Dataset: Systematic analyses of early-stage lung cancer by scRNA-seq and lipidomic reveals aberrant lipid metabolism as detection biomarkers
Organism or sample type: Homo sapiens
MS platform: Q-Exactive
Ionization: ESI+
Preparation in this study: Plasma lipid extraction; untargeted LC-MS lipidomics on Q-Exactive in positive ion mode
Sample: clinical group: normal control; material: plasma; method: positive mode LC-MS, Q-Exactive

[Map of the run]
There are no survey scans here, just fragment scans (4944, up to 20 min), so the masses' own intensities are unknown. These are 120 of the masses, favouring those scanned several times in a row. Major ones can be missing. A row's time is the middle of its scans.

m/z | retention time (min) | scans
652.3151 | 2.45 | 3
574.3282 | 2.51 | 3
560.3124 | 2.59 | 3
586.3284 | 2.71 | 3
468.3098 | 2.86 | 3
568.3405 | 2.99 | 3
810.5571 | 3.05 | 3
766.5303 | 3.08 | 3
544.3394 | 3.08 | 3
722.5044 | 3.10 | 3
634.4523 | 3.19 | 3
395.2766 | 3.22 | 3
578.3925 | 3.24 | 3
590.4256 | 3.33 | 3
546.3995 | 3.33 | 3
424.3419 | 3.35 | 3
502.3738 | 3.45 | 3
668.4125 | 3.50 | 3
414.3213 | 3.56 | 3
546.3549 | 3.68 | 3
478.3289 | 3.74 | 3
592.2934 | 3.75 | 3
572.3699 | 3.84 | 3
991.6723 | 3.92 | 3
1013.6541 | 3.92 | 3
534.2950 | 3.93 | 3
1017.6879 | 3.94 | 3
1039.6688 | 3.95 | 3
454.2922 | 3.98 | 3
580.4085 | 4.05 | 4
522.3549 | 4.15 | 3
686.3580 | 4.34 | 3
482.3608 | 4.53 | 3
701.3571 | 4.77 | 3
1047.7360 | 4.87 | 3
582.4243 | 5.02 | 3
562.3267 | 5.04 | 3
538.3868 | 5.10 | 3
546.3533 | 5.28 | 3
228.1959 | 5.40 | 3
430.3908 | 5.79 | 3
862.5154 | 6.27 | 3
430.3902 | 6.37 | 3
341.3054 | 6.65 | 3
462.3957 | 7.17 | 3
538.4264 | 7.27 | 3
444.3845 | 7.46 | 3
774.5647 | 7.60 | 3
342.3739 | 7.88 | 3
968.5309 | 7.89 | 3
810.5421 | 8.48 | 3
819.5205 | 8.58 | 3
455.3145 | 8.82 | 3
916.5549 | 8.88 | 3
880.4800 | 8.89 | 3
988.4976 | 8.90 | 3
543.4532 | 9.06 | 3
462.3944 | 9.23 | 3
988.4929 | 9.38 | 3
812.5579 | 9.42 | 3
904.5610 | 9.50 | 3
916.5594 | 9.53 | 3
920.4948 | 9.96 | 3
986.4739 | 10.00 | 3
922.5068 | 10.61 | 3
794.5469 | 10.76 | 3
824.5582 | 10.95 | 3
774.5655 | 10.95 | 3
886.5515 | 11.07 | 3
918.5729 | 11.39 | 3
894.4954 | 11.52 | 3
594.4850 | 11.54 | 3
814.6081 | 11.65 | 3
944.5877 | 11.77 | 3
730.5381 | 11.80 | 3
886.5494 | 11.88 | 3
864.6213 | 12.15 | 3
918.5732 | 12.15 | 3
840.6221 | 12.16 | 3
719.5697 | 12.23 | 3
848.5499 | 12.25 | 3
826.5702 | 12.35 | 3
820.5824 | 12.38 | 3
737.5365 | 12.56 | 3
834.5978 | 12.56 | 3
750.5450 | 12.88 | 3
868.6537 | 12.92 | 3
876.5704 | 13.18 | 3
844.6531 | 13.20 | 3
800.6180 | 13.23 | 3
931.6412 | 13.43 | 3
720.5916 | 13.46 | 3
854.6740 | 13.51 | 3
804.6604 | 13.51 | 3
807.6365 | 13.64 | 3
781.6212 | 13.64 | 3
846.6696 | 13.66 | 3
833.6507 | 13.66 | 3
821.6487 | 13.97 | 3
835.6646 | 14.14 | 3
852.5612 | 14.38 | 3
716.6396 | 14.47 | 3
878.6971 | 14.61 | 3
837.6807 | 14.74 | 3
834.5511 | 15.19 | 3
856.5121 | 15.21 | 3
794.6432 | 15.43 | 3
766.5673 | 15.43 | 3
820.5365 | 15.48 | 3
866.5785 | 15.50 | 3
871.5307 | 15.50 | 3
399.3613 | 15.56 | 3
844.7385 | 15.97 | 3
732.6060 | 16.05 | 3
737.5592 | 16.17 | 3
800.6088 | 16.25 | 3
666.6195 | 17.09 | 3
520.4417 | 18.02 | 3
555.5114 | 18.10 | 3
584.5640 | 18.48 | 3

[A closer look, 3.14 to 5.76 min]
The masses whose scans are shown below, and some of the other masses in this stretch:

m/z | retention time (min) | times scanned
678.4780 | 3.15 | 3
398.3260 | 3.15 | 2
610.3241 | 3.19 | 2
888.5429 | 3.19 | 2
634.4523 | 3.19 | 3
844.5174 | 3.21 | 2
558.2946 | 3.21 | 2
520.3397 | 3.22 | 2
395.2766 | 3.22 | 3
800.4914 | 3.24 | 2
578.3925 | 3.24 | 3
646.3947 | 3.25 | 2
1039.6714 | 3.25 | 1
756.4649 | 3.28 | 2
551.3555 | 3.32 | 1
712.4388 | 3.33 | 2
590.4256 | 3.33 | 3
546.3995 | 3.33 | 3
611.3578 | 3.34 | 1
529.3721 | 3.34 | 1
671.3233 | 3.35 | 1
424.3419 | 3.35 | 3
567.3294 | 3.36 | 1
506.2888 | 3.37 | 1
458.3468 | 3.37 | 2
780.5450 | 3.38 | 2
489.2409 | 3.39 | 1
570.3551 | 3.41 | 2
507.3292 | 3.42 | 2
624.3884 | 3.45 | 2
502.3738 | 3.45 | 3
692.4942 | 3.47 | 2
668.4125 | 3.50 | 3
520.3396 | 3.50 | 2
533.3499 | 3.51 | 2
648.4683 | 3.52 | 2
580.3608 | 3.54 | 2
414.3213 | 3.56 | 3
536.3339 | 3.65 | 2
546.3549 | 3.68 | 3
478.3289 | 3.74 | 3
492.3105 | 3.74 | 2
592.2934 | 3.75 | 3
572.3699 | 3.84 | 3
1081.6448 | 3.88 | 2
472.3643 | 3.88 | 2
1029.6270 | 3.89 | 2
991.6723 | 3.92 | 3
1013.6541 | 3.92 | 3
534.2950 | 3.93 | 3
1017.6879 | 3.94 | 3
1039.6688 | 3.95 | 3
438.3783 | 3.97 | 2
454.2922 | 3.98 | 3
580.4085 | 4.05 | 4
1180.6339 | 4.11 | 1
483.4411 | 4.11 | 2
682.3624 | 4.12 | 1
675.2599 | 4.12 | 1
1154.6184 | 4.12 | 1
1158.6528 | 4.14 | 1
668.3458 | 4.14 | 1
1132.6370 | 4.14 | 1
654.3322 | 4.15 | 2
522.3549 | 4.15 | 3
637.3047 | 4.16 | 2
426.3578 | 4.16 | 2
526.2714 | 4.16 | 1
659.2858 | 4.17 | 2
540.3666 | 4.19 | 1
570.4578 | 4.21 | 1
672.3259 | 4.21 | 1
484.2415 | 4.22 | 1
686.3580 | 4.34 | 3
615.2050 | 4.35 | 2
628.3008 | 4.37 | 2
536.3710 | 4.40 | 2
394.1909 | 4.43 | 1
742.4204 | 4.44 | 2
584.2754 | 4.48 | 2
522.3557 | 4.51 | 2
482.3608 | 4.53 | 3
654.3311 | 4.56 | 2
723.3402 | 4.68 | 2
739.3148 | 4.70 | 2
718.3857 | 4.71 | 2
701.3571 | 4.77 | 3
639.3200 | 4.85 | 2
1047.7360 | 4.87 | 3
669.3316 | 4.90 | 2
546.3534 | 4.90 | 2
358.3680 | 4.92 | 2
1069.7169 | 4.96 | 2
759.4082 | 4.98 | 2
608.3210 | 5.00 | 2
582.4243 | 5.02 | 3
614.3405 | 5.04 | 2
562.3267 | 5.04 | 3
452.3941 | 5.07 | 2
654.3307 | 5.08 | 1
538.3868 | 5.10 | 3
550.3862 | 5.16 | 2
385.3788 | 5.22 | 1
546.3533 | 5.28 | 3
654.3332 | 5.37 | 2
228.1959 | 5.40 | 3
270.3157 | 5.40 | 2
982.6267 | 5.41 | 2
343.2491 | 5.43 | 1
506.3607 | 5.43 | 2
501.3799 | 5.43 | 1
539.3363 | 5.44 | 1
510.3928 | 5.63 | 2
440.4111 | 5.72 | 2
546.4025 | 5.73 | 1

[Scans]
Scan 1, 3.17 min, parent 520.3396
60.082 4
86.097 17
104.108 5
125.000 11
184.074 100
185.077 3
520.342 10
lysophosphatidylcholine; LPC 18:2; C26H50NO7P; [M+H]+.
Peak assignments:
m/z 86.097 C5H12N+
m/z 104.108 C5H14NO+
m/z 125.000 C2H6O4P+
m/z 520.342 C26H51NO7P+ precursor

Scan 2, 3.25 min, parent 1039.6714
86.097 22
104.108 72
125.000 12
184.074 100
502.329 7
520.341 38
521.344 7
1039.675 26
Elutes with scan 1, and the two masses fit one molecule, C26H50NO7P, as [M+H]+ there and [2M+H]+ here. The ion is then C52H101N2O14P2+.
Peak assignments:
m/z 86.097 C5H12N+
m/z 104.108 C5H14NO+
m/z 125.000 C2H6O4P+
m/z 1039.675 C52H101N2O14P2+ precursor

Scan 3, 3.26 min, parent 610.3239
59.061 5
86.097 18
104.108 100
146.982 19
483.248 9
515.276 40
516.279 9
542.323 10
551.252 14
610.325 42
Mass differences fit C3H9N to 551.252. Fragments with one fitting formula: 104.108 C5H14NO+, 86.097 C5H12N+, 59.061 C2H7N2+. Possible markers: 104.108 (choline). No confident formula. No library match.

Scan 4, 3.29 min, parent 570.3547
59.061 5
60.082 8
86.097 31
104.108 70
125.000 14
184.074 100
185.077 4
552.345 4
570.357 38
Ion formula C30H53NO7P+; adduct and structure open. (p = 1.00). Likely class: Glycerophospholipids.
Peak assignments:
m/z 60.082 C3H10N+
m/z 86.097 C5H12N+
m/z 104.108 C5H14NO+
m/z 125.000 C2H6O4P+
m/z 552.345 C30H51NO6P+ (loss of H2O)
m/z 570.357 C30H53NO7P+ precursor

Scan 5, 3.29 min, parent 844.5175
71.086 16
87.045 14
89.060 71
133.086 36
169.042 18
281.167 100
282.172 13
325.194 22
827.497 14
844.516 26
Mass differences fit NH3 to 827.497. Fragments with one fitting formula: 89.060 C4H9O2+, 87.045 C4H7O2+, 71.086 C5H11+. Possible markers: 89.060 (polyethylene glycol unit). No confident formula. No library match.

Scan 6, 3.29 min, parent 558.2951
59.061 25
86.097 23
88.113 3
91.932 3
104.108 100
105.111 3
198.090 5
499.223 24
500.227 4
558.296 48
Appears at about the same time as scan 1, and the two masses fit one molecule, C26H50NO7P, as [M+H]+ there and [M+K]+ here. So this ion is probably C26H50KNO7P+.
Peak assignments:
m/z 86.097 C5H12N+
m/z 104.108 C5H14NO+
m/z 499.223 C23H41KO7P+ (loss of C3H9N)
m/z 558.296 C26H50KNO7P+ precursor

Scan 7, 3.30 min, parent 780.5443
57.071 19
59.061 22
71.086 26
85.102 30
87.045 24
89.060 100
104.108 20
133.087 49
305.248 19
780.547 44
Best ion formula, uncertain: C40H78NO13+. (p = 0.66).
Peak assignments:
m/z 57.071 C4H9+
m/z 71.086 C5H11+
m/z 85.102 C6H13+
m/z 87.045 C4H7O2+
m/z 89.060 C4H9O2+
m/z 133.087 C6H13O3+
m/z 305.248 C20H33O2+
m/z 780.547 C40H78NO13+ precursor

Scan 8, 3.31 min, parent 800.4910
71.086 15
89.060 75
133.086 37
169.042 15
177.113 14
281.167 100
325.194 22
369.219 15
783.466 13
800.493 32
Mass differences fit NH3 to 783.466. Fragments with one fitting formula: 89.060 C4H9O2+, 71.086 C5H11+. Possible markers: 89.060 (polyethylene glycol unit). No confident formula. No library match.

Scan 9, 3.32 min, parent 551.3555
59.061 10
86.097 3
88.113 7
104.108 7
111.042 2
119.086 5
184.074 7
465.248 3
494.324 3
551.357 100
Fragments with one fitting formula: 119.086 C9H11+, 104.108 C5H14NO+, 88.113 C5H14N+, 86.097 C5H12N+, 59.061 C2H7N2+. Possible markers: 104.108 (choline). No confident formula. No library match.

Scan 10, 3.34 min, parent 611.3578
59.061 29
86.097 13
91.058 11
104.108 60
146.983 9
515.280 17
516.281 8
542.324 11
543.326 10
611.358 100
Fragments with one fitting formula: 104.108 C5H14NO+, 86.097 C5H12N+, 59.061 C2H7N2+. Possible markers: 104.108 (choline). No confident formula. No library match.

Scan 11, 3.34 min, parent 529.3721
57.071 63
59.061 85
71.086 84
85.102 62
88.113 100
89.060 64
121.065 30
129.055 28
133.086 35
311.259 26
Fragments with one fitting formula: 89.060 C4H9O2+, 88.113 C5H14N+, 85.102 C6H13+, 71.086 C5H11+, 59.061 C2H7N2+, 57.071 C4H9+. Possible markers: 89.060 (polyethylene glycol unit). No confident formula. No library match.

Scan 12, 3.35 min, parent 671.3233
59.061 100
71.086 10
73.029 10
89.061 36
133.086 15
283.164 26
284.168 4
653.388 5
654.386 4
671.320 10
Fragments with one fitting formula: 89.061 C4H9O2+, 73.029 C3H5O2+, 71.086 C5H11+, 59.061 C2H7N2+. Possible markers: 89.061 (polyethylene glycol unit). No confident formula. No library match.

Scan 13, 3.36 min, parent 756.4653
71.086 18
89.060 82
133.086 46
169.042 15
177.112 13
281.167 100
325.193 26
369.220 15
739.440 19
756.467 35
Mass differences fit NH3 to 739.440. Candidate ion formulas, none certain: C38H66N3O12+ 0.50. If C38H66N3O12+: assigned product ions: 739.440 C38H63N2O12+, 325.193 C20H25N2O2+, 281.167 C18H21N2O+, 177.112 C8H17O4+, 133.086 C6H13O3+, 89.060 C4H9O2+, 71.086 C5H11+. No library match.

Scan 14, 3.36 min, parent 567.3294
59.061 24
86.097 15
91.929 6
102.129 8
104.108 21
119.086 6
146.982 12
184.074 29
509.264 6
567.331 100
Fragments with one fitting formula: 119.086 C9H11+, 104.108 C5H14NO+, 102.129 C6H16N+, 86.097 C5H12N+, 59.061 C2H7N2+. Possible markers: 104.108 (choline). No confident formula. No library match.

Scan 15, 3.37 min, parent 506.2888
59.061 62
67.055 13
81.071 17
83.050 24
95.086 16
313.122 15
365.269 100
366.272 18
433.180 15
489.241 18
Best ion formula, uncertain: C24H45NO8P+. (p = 0.67). Likely class: Glycerophospholipids.
Peak assignments:
m/z 67.055 C5H7+
m/z 81.071 C6H9+
m/z 83.050 C5H7O+
m/z 95.086 C7H11+
m/z 365.269 C22H37O4+

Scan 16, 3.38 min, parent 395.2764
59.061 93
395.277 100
Ion formula C21H40NaO5+; adduct and structure open. This ion alone may not settle the call.

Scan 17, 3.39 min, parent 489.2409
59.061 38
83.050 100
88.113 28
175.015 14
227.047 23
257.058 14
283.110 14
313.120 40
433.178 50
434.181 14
Mass differences fit C4H8 to 433.178. Fragments with one fitting formula: 88.113 C5H14N+, 59.061 C2H7N2+. No confident formula. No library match.

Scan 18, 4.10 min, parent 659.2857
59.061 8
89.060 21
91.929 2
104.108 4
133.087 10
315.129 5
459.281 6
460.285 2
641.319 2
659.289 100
Tentatively CC(C)(C)c1ccc(OP2(=O)OCC3(CO2)COP(=O)(Oc2ccc(C(C)(C)C)cc2C(C)(C)C)OC3)c(C(C)(C)C)c1 (C33H50O8P2, [M+Na]+). This ion alone may not settle the call. (p = 0.57)

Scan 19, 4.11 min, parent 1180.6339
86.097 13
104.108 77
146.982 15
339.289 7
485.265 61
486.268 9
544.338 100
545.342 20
Fragments with one fitting formula: 104.108 C5H14NO+, 86.097 C5H12N+. Possible markers: 104.108 (choline). No confident formula. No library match.

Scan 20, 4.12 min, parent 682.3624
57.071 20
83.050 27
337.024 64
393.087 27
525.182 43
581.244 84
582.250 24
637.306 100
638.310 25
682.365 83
Mass differences fit C2H7N to 637.306. Fragments with one fitting formula: 57.071 C4H9+. No confident formula. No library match.

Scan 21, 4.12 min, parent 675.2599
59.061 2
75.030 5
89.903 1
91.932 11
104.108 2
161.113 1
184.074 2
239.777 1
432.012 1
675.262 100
Comes out with scan 18, and together they fit one molecule, C33H50O8P2, as [M+Na]+ there and [M+K]+ here. That would make the ion C33H50KO8P2+.

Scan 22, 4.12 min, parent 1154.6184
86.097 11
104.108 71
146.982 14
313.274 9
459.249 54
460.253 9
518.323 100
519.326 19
Fragments with one fitting formula: 104.108 C5H14NO+, 86.097 C5H12N+. Possible markers: 104.108 (choline). No confident formula. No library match.

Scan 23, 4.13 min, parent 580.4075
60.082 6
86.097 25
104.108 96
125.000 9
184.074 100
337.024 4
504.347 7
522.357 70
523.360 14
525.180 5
Best ion formula, uncertain: C28H59N3O7P+. (p = 0.74). Likely class: Glycerophospholipids.
Peak assignments:
m/z 60.082 C3H10N+
m/z 86.097 C5H12N+
m/z 104.108 C5H14NO+
m/z 125.000 C2H6O4P+
m/z 504.347 C26H51NO6P+ (loss of C2H8N2O)
m/z 522.357 C26H53NO7P+ (loss of C2H6N2)

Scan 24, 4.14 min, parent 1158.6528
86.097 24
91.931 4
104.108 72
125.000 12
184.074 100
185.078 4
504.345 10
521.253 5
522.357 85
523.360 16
Fragments with one fitting formula: 104.108 C5H14NO+, 86.097 C5H12N+. Possible markers: 104.108 (choline). No confident formula. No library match.

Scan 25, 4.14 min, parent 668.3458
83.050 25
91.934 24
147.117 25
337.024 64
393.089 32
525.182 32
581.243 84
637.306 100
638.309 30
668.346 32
Mass differences fit CH5N to 637.306. Fragments with one fitting formula: 147.117 C11H15+. No confident formula. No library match.

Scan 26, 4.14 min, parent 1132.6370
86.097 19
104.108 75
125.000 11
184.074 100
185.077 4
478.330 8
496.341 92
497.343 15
Fragments with one fitting formula: 104.108 C5H14NO+, 86.097 C5H12N+. Possible markers: 104.108 (choline). No confident formula. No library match.

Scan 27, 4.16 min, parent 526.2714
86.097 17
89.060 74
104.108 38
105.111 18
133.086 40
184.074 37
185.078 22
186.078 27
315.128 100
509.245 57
Mass differences fit NH3 to 509.245. Fragments with one fitting formula: 104.108 C5H14NO+, 89.060 C4H9O2+, 86.097 C5H12N+. Possible markers: 104.108 (choline), 89.060 (polyethylene glycol unit). No confident formula. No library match.

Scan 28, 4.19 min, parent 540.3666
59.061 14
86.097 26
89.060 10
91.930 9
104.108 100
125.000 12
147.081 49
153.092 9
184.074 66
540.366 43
A weak lead: LPC 18:0;O, C26H54NO8P, [M+H]+. (p = 0.77).
Peak assignments:
m/z 86.097 C5H12N+
m/z 89.060 C4H9O2+
m/z 104.108 C5H14NO+
m/z 125.000 C2H6O4P+
m/z 147.081 C10H11O+
m/z 153.092 C9H13O2+
m/z 540.366 C26H55NO8P+ precursor

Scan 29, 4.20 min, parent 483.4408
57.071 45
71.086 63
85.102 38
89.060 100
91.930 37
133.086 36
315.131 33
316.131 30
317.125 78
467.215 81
Best ion formula, uncertain: C30H59O4+. (p = 0.57). Likely class: Fatty Acyls.
Peak assignments:
m/z 57.071 C4H9+
m/z 71.086 C5H11+
m/z 85.102 C6H13+
Chance of each structure for C30H58O4 [M+H]+:
0.05 didodecyl hexanedioate, CCCCCCCCCCCCOC(=O)CCCCC(=O)OCCCCCCCCCCCC
0.05 bis(10-methylundecyl) hexanedioate, CC(C)CCCCCCCCCOC(=O)CCCCC(=O)OCCCCCCCCCC(C)C
0.90 none of these

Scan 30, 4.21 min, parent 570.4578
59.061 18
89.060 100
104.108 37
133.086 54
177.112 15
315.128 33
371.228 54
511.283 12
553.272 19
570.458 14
Best ion formula, uncertain: C29H64NO9+. (p = 0.61).
Peak assignments:
m/z 89.060 C4H9O2+
m/z 133.086 C6H13O3+
m/z 177.112 C8H17O4+
m/z 371.228 C16H35O9+
m/z 570.458 C29H64NO9+ precursor

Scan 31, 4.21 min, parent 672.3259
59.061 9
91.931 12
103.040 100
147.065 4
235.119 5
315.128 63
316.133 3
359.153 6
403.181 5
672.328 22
Fragments with one fitting formula: 103.040 C4H7O3+, 59.061 C2H7N2+. No confident formula. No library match.

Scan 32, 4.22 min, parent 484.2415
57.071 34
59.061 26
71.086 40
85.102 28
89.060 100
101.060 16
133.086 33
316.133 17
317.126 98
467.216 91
Mass differences fit NH3 to 467.216. Fragments with one fitting formula: 89.060 C4H9O2+, 85.102 C6H13+, 71.086 C5H11+, 59.061 C2H7N2+, 57.071 C4H9+. Possible markers: 89.060 (polyethylene glycol unit). Candidate ion formulas, none certain: C21H34N5O8+ 0.20; C24H35N3NaO6+ 0.09. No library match.

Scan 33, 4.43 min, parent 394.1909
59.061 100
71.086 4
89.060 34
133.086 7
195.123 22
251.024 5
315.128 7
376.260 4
Fragments with one fitting formula: 89.060 C4H9O2+, 59.061 C2H7N2+. Possible markers: 89.060 (polyethylene glycol unit). No confident formula. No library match.

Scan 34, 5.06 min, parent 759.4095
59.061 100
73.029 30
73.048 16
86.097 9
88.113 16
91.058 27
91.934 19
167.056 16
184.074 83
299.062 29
Fragments with one fitting formula: 88.113 C5H14N+, 86.097 C5H12N+, 73.029 C3H5O2+, 59.061 C2H7N2+. No confident formula. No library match.

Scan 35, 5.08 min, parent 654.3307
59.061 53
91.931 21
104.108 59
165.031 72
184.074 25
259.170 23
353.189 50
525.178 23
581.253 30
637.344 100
Best ion formula, uncertain: C33H54NO8P2+. A better scan would help confirm this. (p = 0.71).
Peak assignments:
m/z 165.031 C5H10O4P+
m/z 259.170 C17H23O2+
m/z 353.189 C19H30O4P+

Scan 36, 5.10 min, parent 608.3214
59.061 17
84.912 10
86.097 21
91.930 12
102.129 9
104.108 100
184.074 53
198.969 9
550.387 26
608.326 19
Best ion formula, uncertain: C28H51NO11P+. (p = 0.57).
Peak assignments:
m/z 86.097 C5H12N+
m/z 102.129 C6H16N+
m/z 104.108 C5H14NO+
m/z 608.326 C28H51NO11P+ precursor
Chance of each structure for C28H50NO11P [M+H]+:
0.27 2-(prostaglandin G2)-glycero-3-phosphocholine, CCCCCC(C=CC1C2CC(OO2)C1CC=CCCCC(=O)OC(CO)COP(=O)([O-])OCC[N+](C)(C)C)OO
0.73 none of these

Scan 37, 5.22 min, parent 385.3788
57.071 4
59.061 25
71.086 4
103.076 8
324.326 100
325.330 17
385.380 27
[M+H]+ of C23H48N2O2; a weak lead is N,N-dimethyl-3-(octadecanoylamino)propan-1-amine oxide, CCCCCCCCCCCCCCCCCC(=O)NCCC[N+](C)(C)[O-] or something close to it. (p = 0.57). Likely class: Fatty Acyls.
Peak assignments:
m/z 59.061 C2H7N2+
m/z 71.086 C5H11+
m/z 103.076 C5H11O2+
m/z 324.326 C21H42NO+ (loss of C2H7NO)
m/z 385.380 C23H49N2O2+ precursor

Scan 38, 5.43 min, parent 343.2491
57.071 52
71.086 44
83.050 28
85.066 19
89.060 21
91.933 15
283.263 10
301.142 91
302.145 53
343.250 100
Fragments with one fitting formula: 89.060 C4H9O2+, 71.086 C5H11+, 57.071 C4H9+. Possible markers: 89.060 (polyethylene glycol unit). No confident formula. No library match.

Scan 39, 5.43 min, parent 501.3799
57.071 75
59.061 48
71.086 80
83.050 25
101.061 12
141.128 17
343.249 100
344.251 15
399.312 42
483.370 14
Mass differences fit H2O to 483.370. Fragments with one fitting formula: 71.086 C5H11+, 59.061 C2H7N2+, 57.071 C4H9+. Candidate ion formulas, none certain: C29H49N4O3+ 0.28. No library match.

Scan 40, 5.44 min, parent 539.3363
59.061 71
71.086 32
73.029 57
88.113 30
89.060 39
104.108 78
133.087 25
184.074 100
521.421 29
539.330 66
Fragments with one fitting formula: 104.108 C5H14NO+, 89.060 C4H9O2+, 88.113 C5H14N+, 73.029 C3H5O2+, 71.086 C5H11+, 59.061 C2H7N2+. Possible markers: 104.108 (choline), 89.060 (polyethylene glycol unit). No confident formula. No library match.

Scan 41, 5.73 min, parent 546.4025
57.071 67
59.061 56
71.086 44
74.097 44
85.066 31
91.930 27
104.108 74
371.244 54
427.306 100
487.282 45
Fragments with one fitting formula: 104.108 C5H14NO+, 74.097 C4H12N+, 71.086 C5H11+, 59.061 C2H7N2+, 57.071 C4H9+. Possible markers: 104.108 (choline). No confident formula. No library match.

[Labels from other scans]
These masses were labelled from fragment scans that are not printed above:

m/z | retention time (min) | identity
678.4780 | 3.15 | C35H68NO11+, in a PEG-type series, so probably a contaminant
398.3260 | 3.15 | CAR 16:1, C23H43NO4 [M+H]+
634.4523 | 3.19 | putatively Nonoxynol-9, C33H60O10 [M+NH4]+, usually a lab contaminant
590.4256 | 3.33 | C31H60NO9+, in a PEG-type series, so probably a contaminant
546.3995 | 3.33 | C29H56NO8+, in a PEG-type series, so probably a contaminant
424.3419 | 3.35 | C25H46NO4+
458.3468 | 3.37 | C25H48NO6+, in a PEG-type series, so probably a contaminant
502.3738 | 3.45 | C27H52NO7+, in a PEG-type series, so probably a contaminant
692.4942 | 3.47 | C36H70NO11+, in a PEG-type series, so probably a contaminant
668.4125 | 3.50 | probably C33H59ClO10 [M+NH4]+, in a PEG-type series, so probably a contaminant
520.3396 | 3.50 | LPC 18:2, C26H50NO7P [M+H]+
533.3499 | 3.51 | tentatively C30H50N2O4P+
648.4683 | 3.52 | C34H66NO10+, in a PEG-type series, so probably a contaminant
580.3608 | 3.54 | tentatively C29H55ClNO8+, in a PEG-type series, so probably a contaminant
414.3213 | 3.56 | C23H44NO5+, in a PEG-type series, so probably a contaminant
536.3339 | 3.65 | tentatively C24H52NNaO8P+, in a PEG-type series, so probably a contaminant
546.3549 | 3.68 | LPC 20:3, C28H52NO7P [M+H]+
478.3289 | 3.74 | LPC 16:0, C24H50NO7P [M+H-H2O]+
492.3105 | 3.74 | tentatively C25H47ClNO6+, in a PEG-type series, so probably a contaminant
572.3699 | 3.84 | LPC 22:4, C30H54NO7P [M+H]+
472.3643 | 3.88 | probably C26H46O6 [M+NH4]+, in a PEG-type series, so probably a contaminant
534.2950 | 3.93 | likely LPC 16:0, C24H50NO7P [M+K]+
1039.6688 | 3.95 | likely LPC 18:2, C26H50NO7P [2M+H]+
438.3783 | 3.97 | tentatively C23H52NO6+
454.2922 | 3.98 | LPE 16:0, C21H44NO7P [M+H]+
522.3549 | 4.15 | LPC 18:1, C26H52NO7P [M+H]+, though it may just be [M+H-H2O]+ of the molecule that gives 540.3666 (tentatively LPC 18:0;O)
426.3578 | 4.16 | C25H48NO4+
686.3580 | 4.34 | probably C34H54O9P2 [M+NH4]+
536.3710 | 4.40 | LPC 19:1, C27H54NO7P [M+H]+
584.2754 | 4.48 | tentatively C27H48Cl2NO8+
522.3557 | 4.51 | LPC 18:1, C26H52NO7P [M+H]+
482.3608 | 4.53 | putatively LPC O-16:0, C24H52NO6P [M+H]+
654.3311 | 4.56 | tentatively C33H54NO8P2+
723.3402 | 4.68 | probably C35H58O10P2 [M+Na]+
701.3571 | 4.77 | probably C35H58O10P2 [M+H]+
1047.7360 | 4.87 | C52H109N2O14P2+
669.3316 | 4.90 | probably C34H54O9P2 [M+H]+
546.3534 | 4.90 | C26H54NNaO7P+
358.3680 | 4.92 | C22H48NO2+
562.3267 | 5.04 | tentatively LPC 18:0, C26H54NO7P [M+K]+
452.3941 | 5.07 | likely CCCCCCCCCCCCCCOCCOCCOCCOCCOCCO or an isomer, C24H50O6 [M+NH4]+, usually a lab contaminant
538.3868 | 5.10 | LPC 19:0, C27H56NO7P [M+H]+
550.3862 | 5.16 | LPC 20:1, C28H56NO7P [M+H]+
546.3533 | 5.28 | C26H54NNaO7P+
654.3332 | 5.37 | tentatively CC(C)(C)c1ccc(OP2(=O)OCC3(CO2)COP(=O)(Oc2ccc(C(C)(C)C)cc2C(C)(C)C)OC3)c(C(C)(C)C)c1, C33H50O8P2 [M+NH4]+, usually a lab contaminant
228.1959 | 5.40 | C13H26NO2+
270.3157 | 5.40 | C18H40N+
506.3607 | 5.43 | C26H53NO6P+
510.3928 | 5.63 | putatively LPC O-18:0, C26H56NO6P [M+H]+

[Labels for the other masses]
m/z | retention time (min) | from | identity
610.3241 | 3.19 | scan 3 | unknown
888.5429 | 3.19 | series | probably a PEG-type polymer or detergent, in a series 44.026 Da apart in neutral mass
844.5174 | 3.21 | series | probably a PEG-type polymer or detergent, in a series 44.026 Da apart in neutral mass
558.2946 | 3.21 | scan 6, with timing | probably [M+K]+ of the molecule that gives 520.3397 (LPC 18:2)
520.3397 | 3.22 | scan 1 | LPC 18:2, C26H50NO7P [M+H]+
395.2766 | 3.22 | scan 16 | probably C21H40NaO5+
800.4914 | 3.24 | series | probably a PEG-type polymer or detergent, in a series 44.026 Da apart in neutral mass
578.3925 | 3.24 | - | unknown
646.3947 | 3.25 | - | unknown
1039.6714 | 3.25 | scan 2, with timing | probably [2M+H]+ of the molecule that gives 520.3397 (LPC 18:2)
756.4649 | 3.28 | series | probably a PEG-type polymer or detergent, in a series 44.026 Da apart in neutral mass
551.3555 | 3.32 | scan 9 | unknown
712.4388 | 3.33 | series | probably a PEG-type polymer or detergent, in a series 44.026 Da apart in neutral mass
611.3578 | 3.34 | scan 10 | unknown
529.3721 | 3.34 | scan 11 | unknown
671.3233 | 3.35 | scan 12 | unknown
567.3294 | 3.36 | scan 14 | unknown
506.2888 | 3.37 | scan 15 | tentatively C24H45NO8P+
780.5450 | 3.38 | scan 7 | tentatively C40H78NO13+, in a PEG-type series, so probably a contaminant
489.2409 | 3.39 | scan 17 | unknown
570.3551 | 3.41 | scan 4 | C30H53NO7P+
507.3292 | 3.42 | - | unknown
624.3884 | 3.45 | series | probably a PEG-type polymer or detergent, in a series 44.026 Da apart in neutral mass
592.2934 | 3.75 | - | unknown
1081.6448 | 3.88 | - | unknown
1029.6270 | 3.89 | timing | probably [2M+K]+ of the molecule that gives 534.2950 (likely LPC 16:0)
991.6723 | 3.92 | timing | probably [2M+H]+ of the molecule that gives 534.2950 (likely LPC 16:0)
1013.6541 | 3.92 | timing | probably [2M+Na]+ of the molecule that gives 534.2950 (likely LPC 16:0)
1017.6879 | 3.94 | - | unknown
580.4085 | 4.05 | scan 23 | tentatively C28H59N3O7P+
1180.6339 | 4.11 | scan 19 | unknown
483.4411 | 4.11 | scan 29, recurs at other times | tentatively C30H59O4+ (perhaps background, or a peak's tail)
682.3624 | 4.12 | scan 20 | unknown
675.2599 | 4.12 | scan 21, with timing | probably [M+K]+ of the molecule that gives 659.2858 (C33H50O8P2), usually a lab contaminant
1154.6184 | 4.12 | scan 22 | unknown
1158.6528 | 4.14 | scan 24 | unknown
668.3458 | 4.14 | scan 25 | unknown
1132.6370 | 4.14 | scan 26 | unknown
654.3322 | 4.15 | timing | probably [M+NH4]+ of the molecule that gives 659.2858 (C33H50O8P2), usually a lab contaminant
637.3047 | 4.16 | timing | probably [M+H]+ of the molecule that gives 659.2858 (C33H50O8P2), usually a lab contaminant
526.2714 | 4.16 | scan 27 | unknown
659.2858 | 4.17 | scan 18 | tentatively CC(C)(C)c1ccc(OP2(=O)OCC3(CO2)COP(=O)(Oc2ccc(C(C)(C)C)cc2C(C)(C)C)OC3)c(C(C)(C)C)c1, C33H50O8P2 [M+Na]+, usually a lab contaminant
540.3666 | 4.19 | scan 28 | tentatively LPC 18:0;O, C26H54NO8P [M+H]+
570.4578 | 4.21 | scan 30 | tentatively C29H64NO9+
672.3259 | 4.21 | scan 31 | unknown
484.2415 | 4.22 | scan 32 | unknown
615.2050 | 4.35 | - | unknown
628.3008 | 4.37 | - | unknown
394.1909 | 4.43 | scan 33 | unknown
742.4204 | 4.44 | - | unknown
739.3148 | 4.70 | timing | probably [M+K]+ of the molecule that gives 701.3571 (C35H58O10P2)
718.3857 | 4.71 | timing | probably [M+NH4]+ of the molecule that gives 701.3571 (C35H58O10P2)
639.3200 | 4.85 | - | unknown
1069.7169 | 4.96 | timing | probably [2M+Na]+ of the molecule that gives 562.3267 (tentatively LPC 18:0)
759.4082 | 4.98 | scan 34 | unknown
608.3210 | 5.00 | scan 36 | tentatively C28H51NO11P+
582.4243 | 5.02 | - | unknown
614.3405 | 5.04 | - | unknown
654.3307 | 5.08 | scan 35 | tentatively C33H54NO8P2+
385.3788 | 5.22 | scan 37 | tentatively N,N-dimethyl-3-(octadecanoylamino)propan-1-amine oxide or an isomer, C23H48N2O2 [M+H]+, usually a lab contaminant
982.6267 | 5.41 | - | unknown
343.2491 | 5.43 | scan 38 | unknown
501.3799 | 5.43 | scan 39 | unknown
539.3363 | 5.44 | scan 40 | unknown
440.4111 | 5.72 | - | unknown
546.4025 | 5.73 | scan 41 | unknown

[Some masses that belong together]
- At 3.22 min, 3 masses probably come from one molecule, LPC 18:2 (C26H50NO7P): 520.3397 [M+H]+, 558.2946 [M+K]+ and 1039.6714 [2M+H]+.
- At 3.93 min, 4 masses probably come from one molecule, likely LPC 16:0 (C24H50NO7P): 534.2950 [M+K]+, 991.6723 [2M+H]+, 1013.6541 [2M+Na]+ and 1029.6270 [2M+K]+.
- At 4.17 min, 4 masses probably come from one molecule, tentatively CC(C)(C)c1ccc(OP2(=O)OCC3(CO2)COP(=O)(Oc2ccc(C(C)(C)C)cc2C(C)(C)C)OC3)c(C(C)(C)C)c1 (C33H50O8P2), usually a lab contaminant: 659.2858 [M+Na]+, 637.3047 [M+H]+, 654.3322 [M+NH4]+ and 675.2599 [M+K]+.
- At 4.77 min, 3 masses probably come from one molecule, C35H58O10P2: 701.3571 [M+H]+, 718.3857 [M+NH4]+ and 739.3148 [M+K]+.
- At 5.04 min, 2 masses probably come from one molecule, tentatively LPC 18:0 (C26H54NO7P): 562.3267 [M+K]+ and 1069.7169 [2M+Na]+.